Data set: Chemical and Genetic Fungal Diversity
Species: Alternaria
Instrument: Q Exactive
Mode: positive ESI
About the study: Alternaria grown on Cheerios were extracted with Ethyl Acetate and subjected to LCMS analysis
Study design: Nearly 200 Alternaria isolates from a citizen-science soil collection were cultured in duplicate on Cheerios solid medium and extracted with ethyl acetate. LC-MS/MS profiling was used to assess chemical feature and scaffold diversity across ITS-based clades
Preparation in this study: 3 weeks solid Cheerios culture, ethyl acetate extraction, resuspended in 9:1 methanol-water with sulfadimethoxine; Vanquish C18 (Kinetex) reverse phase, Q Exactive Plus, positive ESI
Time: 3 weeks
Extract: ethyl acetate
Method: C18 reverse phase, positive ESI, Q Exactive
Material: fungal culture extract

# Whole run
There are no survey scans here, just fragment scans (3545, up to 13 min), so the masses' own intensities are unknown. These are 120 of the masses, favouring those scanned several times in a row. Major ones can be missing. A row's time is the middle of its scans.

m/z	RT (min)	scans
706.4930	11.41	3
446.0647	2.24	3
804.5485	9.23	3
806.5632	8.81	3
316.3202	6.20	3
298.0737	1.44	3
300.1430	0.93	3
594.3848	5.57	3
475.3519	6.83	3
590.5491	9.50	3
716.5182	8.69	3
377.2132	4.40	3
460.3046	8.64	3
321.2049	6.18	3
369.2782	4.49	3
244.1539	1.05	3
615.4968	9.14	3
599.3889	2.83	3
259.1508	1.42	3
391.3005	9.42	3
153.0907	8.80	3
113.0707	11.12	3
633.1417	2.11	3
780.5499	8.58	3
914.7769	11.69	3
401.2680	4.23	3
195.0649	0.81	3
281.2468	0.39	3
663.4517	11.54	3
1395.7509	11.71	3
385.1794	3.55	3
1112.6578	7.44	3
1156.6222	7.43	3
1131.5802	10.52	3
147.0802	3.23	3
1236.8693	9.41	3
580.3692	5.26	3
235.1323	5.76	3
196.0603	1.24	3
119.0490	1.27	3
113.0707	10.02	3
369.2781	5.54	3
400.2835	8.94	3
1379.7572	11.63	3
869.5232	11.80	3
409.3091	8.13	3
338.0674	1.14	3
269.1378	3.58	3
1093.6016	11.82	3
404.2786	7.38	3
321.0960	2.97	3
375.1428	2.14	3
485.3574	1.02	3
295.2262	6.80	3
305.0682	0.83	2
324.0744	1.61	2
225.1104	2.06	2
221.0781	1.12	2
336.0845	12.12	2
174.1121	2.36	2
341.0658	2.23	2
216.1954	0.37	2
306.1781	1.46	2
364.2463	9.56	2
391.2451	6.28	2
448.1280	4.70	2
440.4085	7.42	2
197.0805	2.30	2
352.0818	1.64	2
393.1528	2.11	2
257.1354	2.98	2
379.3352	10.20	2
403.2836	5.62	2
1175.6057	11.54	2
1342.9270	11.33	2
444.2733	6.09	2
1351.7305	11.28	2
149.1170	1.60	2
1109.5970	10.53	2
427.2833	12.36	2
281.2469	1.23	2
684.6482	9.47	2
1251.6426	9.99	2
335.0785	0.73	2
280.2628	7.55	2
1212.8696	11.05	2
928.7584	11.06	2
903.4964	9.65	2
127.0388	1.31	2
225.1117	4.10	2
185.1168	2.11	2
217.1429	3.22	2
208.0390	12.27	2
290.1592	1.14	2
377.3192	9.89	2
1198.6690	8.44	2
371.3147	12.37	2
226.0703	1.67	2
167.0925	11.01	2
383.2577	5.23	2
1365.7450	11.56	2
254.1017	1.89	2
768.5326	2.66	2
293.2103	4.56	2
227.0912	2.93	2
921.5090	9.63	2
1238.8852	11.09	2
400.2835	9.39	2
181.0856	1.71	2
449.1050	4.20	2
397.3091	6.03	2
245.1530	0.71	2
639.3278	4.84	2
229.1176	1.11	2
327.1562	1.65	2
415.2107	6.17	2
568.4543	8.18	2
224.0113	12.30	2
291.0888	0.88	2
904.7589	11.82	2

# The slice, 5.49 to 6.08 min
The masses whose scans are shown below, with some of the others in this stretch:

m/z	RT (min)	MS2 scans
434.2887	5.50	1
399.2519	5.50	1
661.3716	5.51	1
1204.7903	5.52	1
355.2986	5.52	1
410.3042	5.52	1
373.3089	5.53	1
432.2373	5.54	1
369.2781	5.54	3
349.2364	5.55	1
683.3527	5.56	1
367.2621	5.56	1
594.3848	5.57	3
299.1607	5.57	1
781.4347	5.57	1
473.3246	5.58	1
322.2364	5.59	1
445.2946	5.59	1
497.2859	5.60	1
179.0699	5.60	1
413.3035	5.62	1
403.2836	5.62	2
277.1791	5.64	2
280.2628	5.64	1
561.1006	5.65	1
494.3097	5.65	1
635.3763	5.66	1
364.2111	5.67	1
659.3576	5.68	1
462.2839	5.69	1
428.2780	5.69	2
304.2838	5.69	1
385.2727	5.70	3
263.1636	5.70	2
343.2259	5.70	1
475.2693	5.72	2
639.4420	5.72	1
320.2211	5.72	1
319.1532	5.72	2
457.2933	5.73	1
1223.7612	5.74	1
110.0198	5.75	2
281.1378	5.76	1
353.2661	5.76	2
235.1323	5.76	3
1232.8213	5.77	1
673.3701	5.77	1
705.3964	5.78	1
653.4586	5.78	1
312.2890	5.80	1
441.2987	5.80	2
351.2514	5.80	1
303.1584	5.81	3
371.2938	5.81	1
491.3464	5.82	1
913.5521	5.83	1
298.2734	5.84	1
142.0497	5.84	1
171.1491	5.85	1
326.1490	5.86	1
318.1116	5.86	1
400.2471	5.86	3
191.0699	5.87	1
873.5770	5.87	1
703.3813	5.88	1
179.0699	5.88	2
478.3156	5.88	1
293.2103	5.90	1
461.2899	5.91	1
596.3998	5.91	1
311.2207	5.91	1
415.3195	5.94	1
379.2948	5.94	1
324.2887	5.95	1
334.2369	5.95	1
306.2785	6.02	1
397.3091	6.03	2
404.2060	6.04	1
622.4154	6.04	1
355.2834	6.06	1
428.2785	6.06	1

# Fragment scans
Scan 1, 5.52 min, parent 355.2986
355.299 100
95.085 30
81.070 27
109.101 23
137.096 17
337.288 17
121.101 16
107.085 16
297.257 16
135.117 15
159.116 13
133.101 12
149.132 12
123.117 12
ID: The ion is C25H39O+. (p = 1.00).
Fragment ions: 81.070 = C6H9+; 95.085 = C7H11+; 107.085 = C8H11+; 109.101 = C8H13+; 121.101 = C9H13+; 123.117 = C9H15+; 133.101 = C10H13+; 135.117 = C10H15+; 137.096 = C9H13O+; 149.132 = C11H17+; 159.116 = C12H15+; 297.257 = C22H33+ loss of C3H6O; 337.288 = C25H37+ loss of H2O; 355.299 = precursor

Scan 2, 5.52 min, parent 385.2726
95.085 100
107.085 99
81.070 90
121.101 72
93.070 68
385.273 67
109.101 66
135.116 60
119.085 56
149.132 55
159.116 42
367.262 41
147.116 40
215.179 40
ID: The ion is C25H37O3+. (p = 1.00).
Fragment ions: 81.070 = C6H9+; 93.070 = C7H9+; 95.085 = C7H11+; 107.085 = C8H11+; 109.101 = C8H13+; 119.085 = C9H11+; 121.101 = C9H13+; 135.116 = C10H15+; 147.116 = C11H15+; 149.132 = C11H17+; 159.116 = C12H15+; 215.179 = C16H23+; 367.262 = C25H35O2+ loss of H2O; 385.273 = precursor

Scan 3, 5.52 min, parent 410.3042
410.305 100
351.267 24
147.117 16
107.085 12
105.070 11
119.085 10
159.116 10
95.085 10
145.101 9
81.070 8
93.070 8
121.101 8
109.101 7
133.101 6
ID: The ion is C27H40NO2+. (p = 0.93).
Fragment ions: 81.070 = C6H9+; 93.070 = C7H9+; 95.085 = C7H11+; 105.070 = C8H9+; 107.085 = C8H11+; 109.101 = C8H13+; 119.085 = C9H11+; 121.101 = C9H13+; 133.101 = C10H13+; 145.101 = C11H13+; 147.117 = C11H15+; 159.116 = C12H15+; 351.267 = C25H35O+ loss of C2H5NO; 410.305 = precursor

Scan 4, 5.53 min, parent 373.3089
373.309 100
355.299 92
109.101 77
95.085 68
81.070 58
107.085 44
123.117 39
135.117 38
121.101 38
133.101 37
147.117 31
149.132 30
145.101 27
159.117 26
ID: The ion is C25H41O2+. (p = 1.00).
Fragment ions: 81.070 = C6H9+; 95.085 = C7H11+; 107.085 = C8H11+; 109.101 = C8H13+; 121.101 = C9H13+; 123.117 = C9H15+; 133.101 = C10H13+; 135.117 = C10H15+; 145.101 = C11H13+; 147.117 = C11H15+; 149.132 = C11H17+; 159.117 = C12H15+; 355.299 = C25H39O+ loss of H2O; 373.309 = precursor

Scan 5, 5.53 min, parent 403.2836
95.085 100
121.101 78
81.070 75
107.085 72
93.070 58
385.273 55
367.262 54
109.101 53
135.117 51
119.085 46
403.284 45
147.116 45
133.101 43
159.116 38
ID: Tentatively terpestacin, CC1=CCC2(C)C(=O)C(O)=C(C(C)CO)C2CC=C(C)C(O)CCC(C)=CCC1 (C25H38O4, [M+H]+). (p = 0.51).
Fragment ions: 81.070 = C6H9+; 93.070 = C7H9+; 95.085 = C7H11+; 107.085 = C8H11+; 109.101 = C8H13+; 119.085 = C9H11+; 121.101 = C9H13+; 133.101 = C10H13+; 135.117 = C10H15+; 147.116 = C11H15+; 159.116 = C12H15+; 367.262 = C25H35O2+ loss of 2 H2O; 385.273 = C25H37O3+ loss of H2O; 403.284 = precursor
Ranked candidates for C25H38O4 [M+H]+: terpestacin, CC1=CCC2(C)C(=O)C(O)=C(C(C)CO)C2CC=C(C)C(O)CCC(C)=CCC1 51%; other 49%

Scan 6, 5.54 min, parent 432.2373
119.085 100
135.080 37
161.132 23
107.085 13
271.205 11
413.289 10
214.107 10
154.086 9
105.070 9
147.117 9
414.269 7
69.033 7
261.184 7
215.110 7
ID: Tentative composition C24H34NO6+. (p = 0.65).
Fragment ions: 69.033 = C4H5O+; 105.070 = C8H9+; 107.085 = C8H11+; 119.085 = C9H11+; 135.080 = C9H11O+; 147.117 = C11H15+; 154.086 = C8H12NO2+; 161.132 = C12H17+; 214.107 = C10H16NO4+; 261.184 = C17H25O2+; 271.205 = C19H27O+

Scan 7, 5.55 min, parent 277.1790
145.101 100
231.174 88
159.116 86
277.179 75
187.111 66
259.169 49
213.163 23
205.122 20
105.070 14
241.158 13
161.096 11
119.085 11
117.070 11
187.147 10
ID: The ion is C17H25O3+. (p = 0.99).
Fragment ions: 105.070 = C8H9+; 117.070 = C9H9+; 119.085 = C9H11+; 145.101 = C11H13+; 159.116 = C12H15+; 161.096 = C11H13O+; 187.111 = C13H15O+ loss of C4H10O2; 187.147 = C14H19+ loss of C3H6O3; 205.122 = C13H17O2+ loss of C4H8O; 213.163 = C16H21+ loss of CH2O2 + H2O; 231.174 = C16H23O+ loss of CH2O2; 241.158 = C17H21O+ loss of 2 H2O; 259.169 = C17H23O2+ loss of H2O; 277.179 = precursor

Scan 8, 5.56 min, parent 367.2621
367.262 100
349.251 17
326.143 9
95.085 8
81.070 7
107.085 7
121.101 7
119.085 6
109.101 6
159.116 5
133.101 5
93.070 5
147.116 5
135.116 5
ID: Elutes with scan 5, and the two masses fit one molecule, C25H38O4, as [M+H]+ there and [M+H-2H2O]+ here. That would make the ion C25H35O2+.
Fragment ions: 81.070 = C6H9+; 93.070 = C7H9+; 95.085 = C7H11+; 107.085 = C8H11+; 109.101 = C8H13+; 119.085 = C9H11+; 121.101 = C9H13+; 133.101 = C10H13+; 135.116 = C10H15+; 147.116 = C11H15+; 159.116 = C12H15+; 349.251 = C25H33O+ loss of H2O; 367.262 = precursor

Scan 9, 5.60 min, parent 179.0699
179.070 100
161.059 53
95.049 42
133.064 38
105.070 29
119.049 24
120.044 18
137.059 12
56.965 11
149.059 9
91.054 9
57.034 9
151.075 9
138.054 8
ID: Likely formula C10H10O3 ([M+H]+, ion C10H11O3+). (p = 0.89).
Fragment ions: 57.034 = C3H5O+; 91.054 = C7H7+ loss of C3H4O3; 95.049 = C6H7O+ loss of C4H4O2; 105.070 = C8H9+ loss of C2H2O3; 119.049 = C8H7O+ loss of C2H4O2; 133.064 = C9H9O+ loss of CH2O2; 137.059 = C8H9O2+ loss of C2H2O; 149.059 = C9H9O2+ loss of CH2O; 151.075 = C9H11O2+ loss of CO; 161.059 = C10H9O2+ loss of H2O; 179.070 = precursor

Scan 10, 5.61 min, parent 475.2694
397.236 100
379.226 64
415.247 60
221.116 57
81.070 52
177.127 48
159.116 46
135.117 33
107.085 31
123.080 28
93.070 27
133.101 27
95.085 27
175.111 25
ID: The ion is C27H39O7+. (p = 0.95).
Fragment ions: 81.070 = C6H9+; 93.070 = C7H9+; 95.085 = C7H11+; 107.085 = C8H11+; 123.080 = C8H11O+; 133.101 = C10H13+; 135.117 = C10H15+; 159.116 = C12H15+; 175.111 = C12H15O+; 177.127 = C12H17O+; 221.116 = C13H17O3+; 379.226 = C25H31O3+; 397.236 = C25H33O4+ loss of C2H6O3; 415.247 = C25H35O5+ loss of C2H4O2

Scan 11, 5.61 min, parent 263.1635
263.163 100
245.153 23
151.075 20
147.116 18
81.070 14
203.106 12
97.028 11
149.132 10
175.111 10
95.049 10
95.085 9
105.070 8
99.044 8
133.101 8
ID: The ion is C16H23O3+. (p = 1.00).
Fragment ions: 81.070 = C6H9+; 95.049 = C6H7O+; 95.085 = C7H11+; 97.028 = C5H5O2+; 99.044 = C5H7O2+; 105.070 = C8H9+; 133.101 = C10H13+; 147.116 = C11H15+; 149.132 = C11H17+; 151.075 = C9H11O2+; 175.111 = C12H15O+ loss of C4H8O2; 203.106 = C13H15O2+ loss of C3H8O; 245.153 = C16H21O2+ loss of H2O; 263.163 = precursor
Ranked candidates for C16H24O4 [M+H-H2O]+: CC1CCCC=CC2CC(O)CC2C(O)C=CC(=O)O1 28%; other 72%

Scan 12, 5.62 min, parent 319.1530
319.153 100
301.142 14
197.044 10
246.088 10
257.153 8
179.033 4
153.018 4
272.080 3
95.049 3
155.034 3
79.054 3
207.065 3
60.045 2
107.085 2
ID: Likely formula C18H22O5 ([M+H]+, ion C18H23O5+). (p = 0.91).
Fragment ions: 79.054 = C6H7+; 95.049 = C6H7O+; 107.085 = C8H11+; 153.018 = C7H5O4+; 155.034 = C7H7O4+; 179.033 = C9H7O4+; 197.044 = C9H9O5+; 207.065 = C11H11O4+; 246.088 = C14H14O4+•; 257.153 = C17H21O2+ loss of CH2O3; 301.142 = C18H21O4+ loss of H2O; 319.153 = precursor

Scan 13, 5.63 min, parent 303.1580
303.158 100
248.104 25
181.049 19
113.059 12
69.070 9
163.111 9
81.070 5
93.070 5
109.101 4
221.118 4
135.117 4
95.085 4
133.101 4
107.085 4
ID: Tentative composition C18H23O4+. (p = 0.84).
Fragment ions: 69.070 = C5H9+; 81.070 = C6H9+; 93.070 = C7H9+; 95.085 = C7H11+; 107.085 = C8H11+; 109.101 = C8H13+; 113.059 = C6H9O2+; 133.101 = C10H13+; 135.117 = C10H15+; 163.111 = C11H15O+; 181.049 = C9H9O4+; 248.104 = C14H16O4+•; 303.158 = precursor

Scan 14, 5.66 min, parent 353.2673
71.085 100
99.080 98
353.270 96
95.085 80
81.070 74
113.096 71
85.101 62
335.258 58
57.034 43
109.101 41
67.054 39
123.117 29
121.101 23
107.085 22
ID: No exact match. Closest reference: FA 18:1;O2 ([M+H-H2O]+ 297.2424), shifted by +56.0262 (+C3H4O). That gives C21H37O4+. Treat the relationship as a lead only.
Fragment ions: 67.054 = C5H7+; 71.085 = C5H11+; 81.070 = C6H9+; 85.101 = C6H13+; 95.085 = C7H11+; 99.080 = C6H11O+; 107.085 = C8H11+; 109.101 = C8H13+; 113.096 = C7H13O+; 121.101 = C9H13+; 123.117 = C9H15+; 335.258 = C21H35O3+ loss of H2O; 353.270 = precursor

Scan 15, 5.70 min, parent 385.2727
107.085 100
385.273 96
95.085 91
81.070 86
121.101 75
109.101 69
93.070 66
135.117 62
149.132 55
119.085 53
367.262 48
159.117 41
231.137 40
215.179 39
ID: The ion is C25H37O3+. (p = 1.00). Class: Prenol lipids.
Fragment ions: 81.070 = C6H9+; 93.070 = C7H9+; 95.085 = C7H11+; 107.085 = C8H11+; 109.101 = C8H13+; 119.085 = C9H11+; 121.101 = C9H13+; 135.117 = C10H15+; 149.132 = C11H17+; 159.117 = C12H15+; 215.179 = C16H23+; 231.137 = C15H19O2+; 367.262 = C25H35O2+ loss of H2O; 385.273 = precursor

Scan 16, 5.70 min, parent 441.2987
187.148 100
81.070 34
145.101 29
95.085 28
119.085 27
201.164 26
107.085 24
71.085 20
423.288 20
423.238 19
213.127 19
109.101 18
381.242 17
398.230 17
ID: Tentative composition C28H41O4+. (p = 0.69).
Fragment ions: 71.085 = C5H11+; 81.070 = C6H9+; 95.085 = C7H11+; 107.085 = C8H11+; 109.101 = C8H13+; 119.085 = C9H11+; 145.101 = C11H13+; 187.148 = C14H19+; 201.164 = C15H21+; 213.127 = C15H17O+; 381.242 = C25H33O3+ loss of C3H8O; 423.288 = C28H39O3+ loss of H2O

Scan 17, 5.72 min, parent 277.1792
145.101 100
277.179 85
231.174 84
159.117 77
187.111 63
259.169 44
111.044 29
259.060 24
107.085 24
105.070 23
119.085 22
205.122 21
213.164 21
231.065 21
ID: The ion is C17H25O3+. (p = 0.99).
Fragment ions: 105.070 = C8H9+; 107.085 = C8H11+; 111.044 = C6H7O2+; 119.085 = C9H11+; 145.101 = C11H13+; 159.117 = C12H15+; 187.111 = C13H15O+ loss of C4H10O2; 205.122 = C13H17O2+ loss of C4H8O; 213.164 = C16H21+ loss of CH2O2 + H2O; 231.174 = C16H23O+ loss of CH2O2; 259.169 = C17H23O2+ loss of H2O; 277.179 = precursor

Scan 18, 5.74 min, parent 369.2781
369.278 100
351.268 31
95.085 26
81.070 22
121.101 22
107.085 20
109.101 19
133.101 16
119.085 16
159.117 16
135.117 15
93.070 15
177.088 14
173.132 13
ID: The ion is C25H37O2+. (p = 1.00).
Fragment ions: 81.070 = C6H9+; 93.070 = C7H9+; 95.085 = C7H11+; 107.085 = C8H11+; 109.101 = C8H13+; 119.085 = C9H11+; 121.101 = C9H13+; 133.101 = C10H13+; 135.117 = C10H15+; 159.117 = C12H15+; 173.132 = C13H17+; 351.268 = C25H35O+ loss of H2O; 369.278 = precursor

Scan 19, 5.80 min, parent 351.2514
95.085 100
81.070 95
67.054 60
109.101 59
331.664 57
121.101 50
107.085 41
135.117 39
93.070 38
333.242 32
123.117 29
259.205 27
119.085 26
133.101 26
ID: A weak lead: MG 18:3;O, C21H36O5, [M+H-H2O]+. (p = 0.62).
Fragment ions: 67.054 = C5H7+; 81.070 = C6H9+; 93.070 = C7H9+; 95.085 = C7H11+; 107.085 = C8H11+; 109.101 = C8H13+; 119.085 = C9H11+; 121.101 = C9H13+; 123.117 = C9H15+; 133.101 = C10H13+; 135.117 = C10H15+; 259.205 = C18H27O+ loss of C3H8O3; 333.242 = C21H33O3+ loss of H2O

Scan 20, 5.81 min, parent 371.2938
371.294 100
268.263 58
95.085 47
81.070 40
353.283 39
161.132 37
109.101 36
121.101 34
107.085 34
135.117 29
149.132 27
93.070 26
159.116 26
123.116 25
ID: The ion is C25H39O2+. (p = 1.00).
Fragment ions: 81.070 = C6H9+; 93.070 = C7H9+; 95.085 = C7H11+; 107.085 = C8H11+; 109.101 = C8H13+; 121.101 = C9H13+; 123.116 = C9H15+; 135.117 = C10H15+; 149.132 = C11H17+; 159.116 = C12H15+; 161.132 = C12H17+; 353.283 = C25H37O+ loss of H2O; 371.294 = precursor

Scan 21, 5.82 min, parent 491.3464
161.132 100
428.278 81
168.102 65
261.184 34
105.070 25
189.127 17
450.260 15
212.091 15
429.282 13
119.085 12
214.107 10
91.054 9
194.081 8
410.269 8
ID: Tentative composition C28H47N2O5+. (p = 0.77).
Fragment ions: 91.054 = C7H7+; 105.070 = C8H9+; 119.085 = C9H11+; 161.132 = C12H17+; 168.102 = C9H14NO2+; 189.127 = C13H17O+; 194.081 = C10H12NO3+; 212.091 = C10H14NO4+; 214.107 = C10H16NO4+; 261.184 = C17H25O2+; 410.269 = C26H36NO3+; 428.278 = C26H38NO4+

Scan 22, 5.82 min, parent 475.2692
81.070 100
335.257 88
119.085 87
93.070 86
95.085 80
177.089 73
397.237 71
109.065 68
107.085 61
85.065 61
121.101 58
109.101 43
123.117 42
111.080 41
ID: Tentative composition C27H39O7+. A better scan would help confirm this. (p = 0.78).
Fragment ions: 81.070 = C6H9+; 85.065 = C5H9O+; 93.070 = C7H9+; 95.085 = C7H11+; 107.085 = C8H11+; 109.065 = C7H9O+; 109.101 = C8H13+; 111.080 = C7H11O+; 119.085 = C9H11+; 121.101 = C9H13+; 123.117 = C9H15+; 335.257 = C21H35O3+; 397.237 = C25H33O4+ loss of C2H6O3

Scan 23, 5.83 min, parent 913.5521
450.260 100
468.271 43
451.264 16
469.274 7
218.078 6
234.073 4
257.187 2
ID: Tentative composition C52H78N2NaO10+. (p = 0.83).
Fragment ions: 218.078 = C10H13NNaO3+; 450.260 = C26H37NNaO4+; 468.271 = C26H39NNaO5+

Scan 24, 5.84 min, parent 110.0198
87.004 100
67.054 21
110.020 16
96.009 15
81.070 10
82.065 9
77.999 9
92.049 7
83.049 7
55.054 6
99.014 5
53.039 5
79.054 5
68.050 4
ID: Unassigned.

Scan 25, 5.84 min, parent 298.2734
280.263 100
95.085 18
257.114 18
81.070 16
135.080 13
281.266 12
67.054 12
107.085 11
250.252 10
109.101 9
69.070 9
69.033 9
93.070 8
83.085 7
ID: Likely formula C18H35NO2 ([M+H]+, ion C18H36NO2+). (p = 0.84).
Fragment ions: 67.054 = C5H7+; 69.033 = C4H5O+; 69.070 = C5H9+; 81.070 = C6H9+; 83.085 = C6H11+; 93.070 = C7H9+; 95.085 = C7H11+; 107.085 = C8H11+; 109.101 = C8H13+; 135.080 = C9H11O+; 250.252 = C17H32N+ loss of CH4O2; 280.263 = C18H34NO+ loss of H2O

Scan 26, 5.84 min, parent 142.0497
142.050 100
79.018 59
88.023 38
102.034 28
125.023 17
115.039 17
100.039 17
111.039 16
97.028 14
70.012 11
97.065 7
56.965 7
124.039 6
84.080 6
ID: Tentative composition C6H8NO3+. (p = 0.56).
Fragment ions: 79.018 = C5H3O+ loss of CH5NO2; 97.028 = C5H5O2+ loss of CH3NO; 100.039 = C4H6NO2+ loss of C2H2O; 115.039 = C5H7O3+ loss of HCN; 124.039 = C6H6NO2+ loss of H2O; 125.023 = C6H5O3+ loss of NH3; 142.050 = precursor

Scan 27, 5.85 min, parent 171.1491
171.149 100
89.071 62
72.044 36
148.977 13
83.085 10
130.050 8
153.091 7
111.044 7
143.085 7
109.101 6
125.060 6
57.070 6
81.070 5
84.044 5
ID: Likely formula C9H18N2O ([M+H]+, ion C9H19N2O+). A better scan would help confirm this. (p = 0.81).
Fragment ions: 57.070 = C4H9+; 72.044 = C3H6NO+ loss of C6H13N; 81.070 = C6H9+ loss of C3H10N2O; 83.085 = C6H11+ loss of C3H8N2O; 84.044 = C4H6NO+ loss of C5H13N; 89.071 = C3H9N2O+ loss of C6H10; 109.101 = C8H13+ loss of CH6N2O; 171.149 = precursor

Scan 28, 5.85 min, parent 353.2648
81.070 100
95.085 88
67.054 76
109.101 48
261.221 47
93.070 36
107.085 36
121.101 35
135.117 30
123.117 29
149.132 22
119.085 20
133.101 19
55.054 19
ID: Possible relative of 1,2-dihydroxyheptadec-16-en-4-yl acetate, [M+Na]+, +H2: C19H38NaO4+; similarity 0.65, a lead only. Tentative formulas, best first: C19H38NaO4+ 0.12. Small ions: 149.132 C11H17+, 135.117 C10H15+, 133.101 C10H13+, 123.117 C9H15+, 121.101 C9H13+, 119.085 C9H11+, 109.101 C8H13+, 107.085 C8H11+, 95.085 C7H11+, 93.070 C7H9+, 81.070 C6H9+, 67.054 C5H7+, 55.054 C4H7+.

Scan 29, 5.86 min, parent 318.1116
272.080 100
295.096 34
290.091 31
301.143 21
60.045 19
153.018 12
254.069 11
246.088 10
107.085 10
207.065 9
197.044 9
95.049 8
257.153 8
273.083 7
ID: Small ions: 107.085 C8H11+, 95.049 C6H7O+, 60.045 C2H6NO+.

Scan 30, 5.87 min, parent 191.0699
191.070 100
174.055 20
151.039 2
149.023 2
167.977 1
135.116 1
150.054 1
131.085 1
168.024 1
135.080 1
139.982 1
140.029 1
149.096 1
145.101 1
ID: The ion is C11H11O3+. May be an in-source fragment.

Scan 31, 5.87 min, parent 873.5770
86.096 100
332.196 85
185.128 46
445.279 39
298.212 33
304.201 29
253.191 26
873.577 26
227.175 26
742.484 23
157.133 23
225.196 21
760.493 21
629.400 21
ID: Small ions: 157.133 C8H17N2O+, 86.096 C5H12N+.

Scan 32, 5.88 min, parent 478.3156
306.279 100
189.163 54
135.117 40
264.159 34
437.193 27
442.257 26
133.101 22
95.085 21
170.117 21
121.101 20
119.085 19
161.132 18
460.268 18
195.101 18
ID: Tentative composition C27H44NO6+. (p = 0.59).
Fragment ions: 95.085 = C7H11+; 119.085 = C9H11+; 121.101 = C9H13+; 133.101 = C10H13+; 135.117 = C10H15+; 161.132 = C12H17+; 170.117 = C9H16NO2+; 189.163 = C14H21+; 195.101 = C11H15O3+; 264.159 = C15H22NO3+; 306.279 = C20H36NO+

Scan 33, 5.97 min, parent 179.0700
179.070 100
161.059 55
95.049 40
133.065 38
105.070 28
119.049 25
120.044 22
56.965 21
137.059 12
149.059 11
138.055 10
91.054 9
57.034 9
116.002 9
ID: Likely formula C10H10O3 ([M+H]+, ion C10H11O3+). (p = 0.88).
Fragment ions: 57.034 = C3H5O+; 91.054 = C7H7+ loss of C3H4O3; 95.049 = C6H7O+ loss of C4H4O2; 105.070 = C8H9+ loss of C2H2O3; 119.049 = C8H7O+ loss of C2H4O2; 133.065 = C9H9O+ loss of CH2O2; 137.059 = C8H9O2+ loss of C2H2O; 149.059 = C9H9O2+ loss of CH2O; 161.059 = C10H9O2+ loss of H2O; 179.070 = precursor

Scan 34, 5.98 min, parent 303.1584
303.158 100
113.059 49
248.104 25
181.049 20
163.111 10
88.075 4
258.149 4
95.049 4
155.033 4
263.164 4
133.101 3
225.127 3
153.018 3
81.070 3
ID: The ion is C18H23O4+. (p = 0.98).
Fragment ions: 81.070 = C6H9+; 95.049 = C6H7O+; 113.059 = C6H9O2+; 133.101 = C10H13+; 153.018 = C7H5O4+; 155.033 = C7H7O4+; 163.111 = C11H15O+; 181.049 = C9H9O4+; 225.127 = C16H17O+ loss of C2H6O3; 248.104 = C14H16O4+•; 303.158 = precursor

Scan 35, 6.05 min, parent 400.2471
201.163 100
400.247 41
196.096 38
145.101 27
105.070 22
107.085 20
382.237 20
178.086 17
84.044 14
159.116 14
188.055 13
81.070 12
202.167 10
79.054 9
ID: Level 2: Altersetin | C24H33NO4 | [M+H]+ | C1CC(C)CC2C=CC(C=CC=CC)C(C)(C(O)=C3C(=O)C(C(C)O)N=C3O)C12 Alternative with the same formula: CC=CC=CC1C=CC2CC(C)CCC2C1(C)C(=O)c1c(O)[nH]c(C(C)O)c1O.
Fragment ions: 79.054 = C6H7+; 81.070 = C6H9+; 84.044 = C4H6NO+; 105.070 = C8H9+; 107.085 = C8H11+; 145.101 = C11H13+; 159.116 = C12H15+; 178.086 = C10H12NO2+; 196.096 = C10H14NO3+; 201.163 = C15H21+; 382.237 = C24H32NO3+ loss of H2O; 400.247 = precursor

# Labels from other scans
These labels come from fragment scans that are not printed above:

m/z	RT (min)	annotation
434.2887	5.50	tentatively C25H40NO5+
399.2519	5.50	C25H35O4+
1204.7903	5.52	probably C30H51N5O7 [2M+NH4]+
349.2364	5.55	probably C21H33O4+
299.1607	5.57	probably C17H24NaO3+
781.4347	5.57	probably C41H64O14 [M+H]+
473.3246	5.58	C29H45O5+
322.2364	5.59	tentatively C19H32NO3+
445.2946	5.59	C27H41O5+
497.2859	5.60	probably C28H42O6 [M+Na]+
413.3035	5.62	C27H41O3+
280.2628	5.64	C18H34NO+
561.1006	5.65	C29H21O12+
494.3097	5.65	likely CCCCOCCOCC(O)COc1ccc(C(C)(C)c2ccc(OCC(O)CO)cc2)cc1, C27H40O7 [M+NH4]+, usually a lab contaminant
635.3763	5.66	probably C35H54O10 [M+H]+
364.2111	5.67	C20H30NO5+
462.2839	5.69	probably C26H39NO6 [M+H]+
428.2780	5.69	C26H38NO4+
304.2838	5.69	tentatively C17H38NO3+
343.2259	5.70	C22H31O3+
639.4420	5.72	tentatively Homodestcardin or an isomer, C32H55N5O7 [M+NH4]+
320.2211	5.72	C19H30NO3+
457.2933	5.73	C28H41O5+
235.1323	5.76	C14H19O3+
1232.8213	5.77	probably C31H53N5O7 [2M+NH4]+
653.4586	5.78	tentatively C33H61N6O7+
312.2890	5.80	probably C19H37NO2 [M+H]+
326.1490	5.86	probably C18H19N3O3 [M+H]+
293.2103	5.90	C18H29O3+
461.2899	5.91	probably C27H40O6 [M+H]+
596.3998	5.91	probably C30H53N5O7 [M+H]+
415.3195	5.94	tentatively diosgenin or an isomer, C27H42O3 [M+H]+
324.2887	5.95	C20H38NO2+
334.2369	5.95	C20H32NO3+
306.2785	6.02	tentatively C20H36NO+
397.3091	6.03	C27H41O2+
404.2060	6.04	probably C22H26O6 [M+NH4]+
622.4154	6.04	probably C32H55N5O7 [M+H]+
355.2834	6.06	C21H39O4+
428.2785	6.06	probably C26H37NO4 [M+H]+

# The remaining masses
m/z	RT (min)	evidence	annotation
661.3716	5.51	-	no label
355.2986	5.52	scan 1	C25H39O+
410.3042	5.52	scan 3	C27H40NO2+
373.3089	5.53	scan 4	C25H41O2+
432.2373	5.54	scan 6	tentatively C24H34NO6+
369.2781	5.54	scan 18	C25H37O2+
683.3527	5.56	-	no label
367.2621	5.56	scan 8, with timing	probably [M+H-2H2O]+ of the molecule that gives 403.2836 (tentatively terpestacin)
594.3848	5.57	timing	probably [M+H]+ of the molecule that gives 1204.7903 (C30H51N5O7)
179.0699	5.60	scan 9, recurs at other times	probably C10H10O3 [M+H]+ (perhaps background, or a peak's tail)
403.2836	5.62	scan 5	tentatively terpestacin, C25H38O4 [M+H]+
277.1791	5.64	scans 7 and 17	C17H25O3+
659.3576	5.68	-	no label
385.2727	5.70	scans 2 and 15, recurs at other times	C25H37O3+ (perhaps background, or a peak's tail)
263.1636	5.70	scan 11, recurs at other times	C16H23O3+ (perhaps background, or a peak's tail)
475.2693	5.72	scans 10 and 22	C27H39O7+
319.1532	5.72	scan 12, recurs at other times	probably C18H22O5 [M+H]+ (perhaps background, or a peak's tail)
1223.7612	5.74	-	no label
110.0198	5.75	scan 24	no label
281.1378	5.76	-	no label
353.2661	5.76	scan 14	C21H37O4+
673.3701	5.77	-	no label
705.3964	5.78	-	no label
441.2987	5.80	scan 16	tentatively C28H41O4+
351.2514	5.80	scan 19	tentatively MG 18:3;O, C21H36O5 [M+H-H2O]+
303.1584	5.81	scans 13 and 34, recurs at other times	tentatively C18H23O4+ (perhaps background, or a peak's tail)
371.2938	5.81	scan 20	C25H39O2+
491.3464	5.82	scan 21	tentatively C28H47N2O5+
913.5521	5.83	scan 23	tentatively C52H78N2NaO10+
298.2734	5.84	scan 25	probably C18H35NO2 [M+H]+
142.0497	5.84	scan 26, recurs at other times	tentatively C6H8NO3+ (perhaps background, or a peak's tail)
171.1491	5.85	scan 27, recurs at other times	probably C9H18N2O [M+H]+ (perhaps background, or a peak's tail)
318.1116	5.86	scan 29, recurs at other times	no label (perhaps background, or a peak's tail)
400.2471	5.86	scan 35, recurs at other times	putatively Altersetin or an isomer, C24H33NO4 [M+H]+ (perhaps background, or a peak's tail)
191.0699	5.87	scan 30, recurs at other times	probably C11H11O3+ (perhaps background, or a peak's tail)
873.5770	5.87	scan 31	no label
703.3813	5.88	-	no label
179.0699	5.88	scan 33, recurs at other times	probably C10H10O3 [M+H]+ (perhaps background, or a peak's tail)
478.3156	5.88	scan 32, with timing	probably [M+NH4]+ of the molecule that gives 461.2899 (C27H40O6)
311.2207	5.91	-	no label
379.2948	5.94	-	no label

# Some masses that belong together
- At 5.52 min, 2 masses probably come from one molecule, C30H51N5O7: 1204.7903 [2M+NH4]+ and 594.3848 [M+H]+.
- At 5.62 min, 2 masses probably come from one molecule, tentatively terpestacin (C25H38O4): 403.2836 [M+H]+ and 367.2621 [M+H-2H2O]+.
- At 5.91 min, 2 masses probably come from one molecule, C27H40O6: 461.2899 [M+H]+ and 478.3156 [M+NH4]+.